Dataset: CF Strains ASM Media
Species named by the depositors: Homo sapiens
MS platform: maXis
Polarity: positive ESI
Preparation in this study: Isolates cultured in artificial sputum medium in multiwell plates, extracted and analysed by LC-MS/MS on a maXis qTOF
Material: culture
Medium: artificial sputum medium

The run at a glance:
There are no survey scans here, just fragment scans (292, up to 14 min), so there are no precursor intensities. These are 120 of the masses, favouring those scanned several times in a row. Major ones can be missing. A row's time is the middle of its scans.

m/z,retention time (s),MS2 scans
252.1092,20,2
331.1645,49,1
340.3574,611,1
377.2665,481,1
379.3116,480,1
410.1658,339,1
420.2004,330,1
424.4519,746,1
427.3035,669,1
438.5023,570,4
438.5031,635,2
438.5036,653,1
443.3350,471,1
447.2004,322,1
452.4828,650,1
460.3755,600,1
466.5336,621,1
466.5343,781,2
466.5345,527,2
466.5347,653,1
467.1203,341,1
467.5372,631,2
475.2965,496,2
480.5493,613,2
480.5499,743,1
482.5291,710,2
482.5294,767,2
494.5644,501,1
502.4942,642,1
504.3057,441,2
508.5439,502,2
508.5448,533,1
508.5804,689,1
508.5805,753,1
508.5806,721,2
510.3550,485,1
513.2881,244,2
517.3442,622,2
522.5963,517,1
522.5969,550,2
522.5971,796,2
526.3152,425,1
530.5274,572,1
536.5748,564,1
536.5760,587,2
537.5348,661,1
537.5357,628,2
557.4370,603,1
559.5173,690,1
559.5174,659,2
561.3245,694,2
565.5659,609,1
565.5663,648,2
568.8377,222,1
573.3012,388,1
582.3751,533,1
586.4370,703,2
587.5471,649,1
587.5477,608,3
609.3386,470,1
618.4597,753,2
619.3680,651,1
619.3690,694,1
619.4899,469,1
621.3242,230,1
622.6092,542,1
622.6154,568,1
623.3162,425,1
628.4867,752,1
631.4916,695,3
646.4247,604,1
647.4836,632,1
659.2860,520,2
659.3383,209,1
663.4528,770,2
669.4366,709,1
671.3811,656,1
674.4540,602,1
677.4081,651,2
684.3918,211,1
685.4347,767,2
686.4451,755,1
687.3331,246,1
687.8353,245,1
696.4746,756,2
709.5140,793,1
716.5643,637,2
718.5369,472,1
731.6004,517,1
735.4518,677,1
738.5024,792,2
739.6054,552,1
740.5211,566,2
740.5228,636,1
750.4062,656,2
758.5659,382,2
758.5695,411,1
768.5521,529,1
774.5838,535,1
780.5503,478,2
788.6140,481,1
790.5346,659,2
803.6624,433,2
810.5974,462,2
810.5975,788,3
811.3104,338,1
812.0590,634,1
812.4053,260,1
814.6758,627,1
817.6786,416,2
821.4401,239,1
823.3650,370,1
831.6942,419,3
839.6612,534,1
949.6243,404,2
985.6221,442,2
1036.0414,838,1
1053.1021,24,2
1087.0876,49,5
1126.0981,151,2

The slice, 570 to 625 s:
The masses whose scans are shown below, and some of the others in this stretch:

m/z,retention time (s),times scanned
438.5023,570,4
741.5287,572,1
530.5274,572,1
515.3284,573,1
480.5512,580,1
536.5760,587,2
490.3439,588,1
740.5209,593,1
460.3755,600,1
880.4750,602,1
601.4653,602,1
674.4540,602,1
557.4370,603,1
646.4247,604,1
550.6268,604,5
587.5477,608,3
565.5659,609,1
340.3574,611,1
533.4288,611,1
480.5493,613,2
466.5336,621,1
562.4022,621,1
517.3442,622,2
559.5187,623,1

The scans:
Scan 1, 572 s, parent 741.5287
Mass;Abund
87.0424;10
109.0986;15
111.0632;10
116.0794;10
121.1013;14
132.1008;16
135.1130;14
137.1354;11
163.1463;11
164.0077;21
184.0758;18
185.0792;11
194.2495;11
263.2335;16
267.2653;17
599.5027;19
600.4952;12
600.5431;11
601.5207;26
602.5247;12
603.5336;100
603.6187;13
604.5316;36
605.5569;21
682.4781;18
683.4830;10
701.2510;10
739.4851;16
A weak lead: PE 36:4, C41H74NO8P, [M+H]+. The selected precursor is its M+1 isotope peak.

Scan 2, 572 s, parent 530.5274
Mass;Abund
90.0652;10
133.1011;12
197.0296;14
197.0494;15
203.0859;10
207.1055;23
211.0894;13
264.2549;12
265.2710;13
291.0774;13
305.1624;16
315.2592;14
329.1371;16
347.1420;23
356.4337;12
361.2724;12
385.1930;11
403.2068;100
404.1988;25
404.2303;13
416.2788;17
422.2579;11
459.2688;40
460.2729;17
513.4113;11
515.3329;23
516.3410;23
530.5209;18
Ion formula probably C34H69NNaO+. This ion alone may not settle the call. Much of the strong signal is not assigned to this ion.

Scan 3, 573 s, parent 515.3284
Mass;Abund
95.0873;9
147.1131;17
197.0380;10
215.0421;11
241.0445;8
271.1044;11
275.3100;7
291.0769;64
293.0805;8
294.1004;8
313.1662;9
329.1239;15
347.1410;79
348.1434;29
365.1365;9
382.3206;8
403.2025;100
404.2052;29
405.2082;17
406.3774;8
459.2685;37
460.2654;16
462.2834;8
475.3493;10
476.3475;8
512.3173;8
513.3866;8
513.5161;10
Ion formula probably C31H48O4P+. This scan alone may not settle the call.
Peak assignments: 291.0769 C15H16O4P+ | 347.1410 C19H24O4P+ | 403.2025 C23H32O4P+ | 459.2685 C27H40O4P+ loss of C4H8

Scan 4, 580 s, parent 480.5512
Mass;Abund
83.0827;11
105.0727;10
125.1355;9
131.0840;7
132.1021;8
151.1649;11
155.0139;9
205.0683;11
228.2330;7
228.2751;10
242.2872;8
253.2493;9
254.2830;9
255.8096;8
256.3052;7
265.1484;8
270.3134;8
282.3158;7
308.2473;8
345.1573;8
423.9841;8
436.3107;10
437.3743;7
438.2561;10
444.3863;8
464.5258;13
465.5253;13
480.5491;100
Ion formula probably C33H70N+.

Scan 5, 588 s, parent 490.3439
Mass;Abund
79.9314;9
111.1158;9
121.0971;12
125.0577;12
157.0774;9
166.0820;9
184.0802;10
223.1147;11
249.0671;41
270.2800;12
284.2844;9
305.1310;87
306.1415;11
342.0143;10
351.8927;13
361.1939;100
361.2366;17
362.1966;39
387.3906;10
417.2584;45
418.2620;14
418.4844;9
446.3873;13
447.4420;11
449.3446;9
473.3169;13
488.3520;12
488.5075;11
The ion is C31H44N3O2+. This scan alone may not settle the call.
Peak assignments: 111.1158 C8H15+ | 121.0971 C4H13N2O2+ | 157.0774 C10H9N2+ | 249.0671 C15H9N2O2+ | 270.2800 C17H36NO+ | 305.1310 C19H17N2O2+ | 361.1939 C23H25N2O2+ | 473.3169 C31H41N2O2+ loss of NH3

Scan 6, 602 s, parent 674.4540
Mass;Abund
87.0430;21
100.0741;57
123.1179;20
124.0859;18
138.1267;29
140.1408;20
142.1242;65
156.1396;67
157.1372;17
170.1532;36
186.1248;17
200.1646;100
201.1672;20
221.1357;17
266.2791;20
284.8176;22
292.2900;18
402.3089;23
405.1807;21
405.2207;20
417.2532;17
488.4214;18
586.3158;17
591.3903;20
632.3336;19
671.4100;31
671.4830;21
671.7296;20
Small ions: 156.1396 C9H18NO+, 123.1179 C9H15+, 87.0430 C4H7O2+.

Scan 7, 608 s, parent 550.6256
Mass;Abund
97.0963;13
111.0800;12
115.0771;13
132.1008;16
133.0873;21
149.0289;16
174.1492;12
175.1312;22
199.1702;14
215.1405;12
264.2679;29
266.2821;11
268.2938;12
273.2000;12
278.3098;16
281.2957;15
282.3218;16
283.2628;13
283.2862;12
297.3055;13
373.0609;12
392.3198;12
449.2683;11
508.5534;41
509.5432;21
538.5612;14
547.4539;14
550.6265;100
Ion formula probably C38H80N+. This scan alone may not settle the call. Much of the strong signal is not assigned to this ion.

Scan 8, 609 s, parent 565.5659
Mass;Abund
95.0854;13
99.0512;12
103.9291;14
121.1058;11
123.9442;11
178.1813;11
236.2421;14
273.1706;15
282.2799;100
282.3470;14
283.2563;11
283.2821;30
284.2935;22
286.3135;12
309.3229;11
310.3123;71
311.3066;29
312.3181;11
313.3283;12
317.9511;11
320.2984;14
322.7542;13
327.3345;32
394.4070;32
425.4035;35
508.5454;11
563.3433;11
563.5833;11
The ion is C36H73N2O2+. This scan alone may not settle the call.

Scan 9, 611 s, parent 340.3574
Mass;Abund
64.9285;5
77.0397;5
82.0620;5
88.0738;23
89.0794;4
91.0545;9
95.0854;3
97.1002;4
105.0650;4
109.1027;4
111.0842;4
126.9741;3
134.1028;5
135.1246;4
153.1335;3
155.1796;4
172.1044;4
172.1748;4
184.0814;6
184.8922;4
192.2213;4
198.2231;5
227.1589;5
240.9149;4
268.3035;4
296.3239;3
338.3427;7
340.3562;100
Ion formula probably C22H46NO+. This scan alone may not settle the call.

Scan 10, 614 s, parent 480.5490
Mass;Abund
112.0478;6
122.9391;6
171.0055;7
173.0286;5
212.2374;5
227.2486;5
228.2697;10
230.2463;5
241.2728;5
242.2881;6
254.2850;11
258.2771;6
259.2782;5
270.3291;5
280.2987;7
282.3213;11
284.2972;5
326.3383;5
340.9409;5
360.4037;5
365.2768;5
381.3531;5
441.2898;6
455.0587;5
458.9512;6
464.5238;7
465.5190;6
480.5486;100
Ion formula probably C33H70N+. This scan alone may not settle the call.

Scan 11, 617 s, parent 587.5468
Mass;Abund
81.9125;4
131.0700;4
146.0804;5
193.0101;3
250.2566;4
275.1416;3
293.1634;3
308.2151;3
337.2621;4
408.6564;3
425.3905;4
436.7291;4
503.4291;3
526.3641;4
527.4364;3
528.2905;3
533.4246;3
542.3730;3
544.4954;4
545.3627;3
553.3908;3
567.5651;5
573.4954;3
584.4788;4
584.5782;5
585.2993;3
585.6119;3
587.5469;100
Ion formula probably C36H72N2NaO2+. This ion alone may not settle the call.

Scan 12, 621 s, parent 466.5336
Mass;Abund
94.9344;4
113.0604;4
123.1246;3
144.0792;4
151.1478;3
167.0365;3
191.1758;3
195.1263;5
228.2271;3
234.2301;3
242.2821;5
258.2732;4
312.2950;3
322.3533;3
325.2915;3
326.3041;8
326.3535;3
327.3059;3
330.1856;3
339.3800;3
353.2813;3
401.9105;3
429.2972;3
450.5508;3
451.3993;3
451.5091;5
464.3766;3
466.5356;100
Ion formula probably C32H68N+. This scan alone may not settle the call.

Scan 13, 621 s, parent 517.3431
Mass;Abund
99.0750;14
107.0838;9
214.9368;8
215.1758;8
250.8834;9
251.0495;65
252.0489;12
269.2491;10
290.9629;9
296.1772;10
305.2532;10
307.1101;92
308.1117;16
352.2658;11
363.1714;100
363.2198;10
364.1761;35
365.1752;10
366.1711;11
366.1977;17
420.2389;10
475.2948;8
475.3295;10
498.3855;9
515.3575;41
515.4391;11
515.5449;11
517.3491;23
The ion is C31H50O4P+. This scan alone may not settle the call.

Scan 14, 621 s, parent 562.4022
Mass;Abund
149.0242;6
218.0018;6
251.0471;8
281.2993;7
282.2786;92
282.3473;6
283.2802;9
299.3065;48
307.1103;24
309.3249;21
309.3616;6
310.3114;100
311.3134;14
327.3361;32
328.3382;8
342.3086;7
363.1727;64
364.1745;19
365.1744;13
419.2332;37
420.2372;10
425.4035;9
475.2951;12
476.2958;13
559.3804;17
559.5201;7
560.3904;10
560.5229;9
Ion formula probably C33H57NO4P+.
Candidates for C33H53O4P [M+NH4]+, with the chance of each: bis(2,4-ditert-butylphenyl) pentyl phosphate, CCCCCOP(=O)(Oc1ccc(C(C)(C)C)cc1C(C)(C)C)Oc1ccc(C(C)(C)C)cc1C(C)(C)C 12% | something else 88%
Peak assignments: 282.2786 C18H36NO+ | 310.3114 C20H40NO+ | 363.1727 C20H28O4P+ | 419.2332 C24H36O4P+ | 475.2951 C28H44O4P+ loss of C5H13N | 476.2958 C27H43NO4P+ loss of C6H14

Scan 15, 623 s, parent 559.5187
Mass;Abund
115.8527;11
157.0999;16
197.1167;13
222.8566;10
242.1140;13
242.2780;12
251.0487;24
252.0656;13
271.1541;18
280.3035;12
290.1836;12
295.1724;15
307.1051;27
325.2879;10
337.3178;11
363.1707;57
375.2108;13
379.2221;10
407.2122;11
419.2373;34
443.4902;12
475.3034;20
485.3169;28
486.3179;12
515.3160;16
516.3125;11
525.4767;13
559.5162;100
Ion formula probably C34H68N2NaO2+. This ion alone may not settle the call. Much of the strong signal is not assigned to this ion.

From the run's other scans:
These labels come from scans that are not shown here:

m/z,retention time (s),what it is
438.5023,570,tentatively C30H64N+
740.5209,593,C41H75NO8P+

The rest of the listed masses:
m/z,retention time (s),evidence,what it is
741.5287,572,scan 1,perhaps an isotope peak of C41H75NO8P+
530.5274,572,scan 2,tentatively C34H69NNaO+ (the spectrum may be mixed)
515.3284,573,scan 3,tentatively C31H48O4P+
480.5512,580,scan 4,tentatively C33H70N+
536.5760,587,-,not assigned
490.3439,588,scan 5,probably C31H44N3O2+
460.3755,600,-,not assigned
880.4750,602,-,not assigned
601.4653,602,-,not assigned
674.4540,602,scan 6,not assigned
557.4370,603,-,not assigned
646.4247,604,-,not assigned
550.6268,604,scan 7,tentatively C38H80N+ (the spectrum may be mixed)
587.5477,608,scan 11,tentatively C36H72N2NaO2+
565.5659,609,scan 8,probably C36H73N2O2+
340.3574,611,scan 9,tentatively C22H46NO+
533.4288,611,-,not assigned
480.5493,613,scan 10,tentatively C33H70N+
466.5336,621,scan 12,tentatively C32H68N+
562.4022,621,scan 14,tentatively C33H57NO4P+
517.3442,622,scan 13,probably C31H50O4P+
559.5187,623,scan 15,tentatively C34H68N2NaO2+ (the spectrum may be mixed)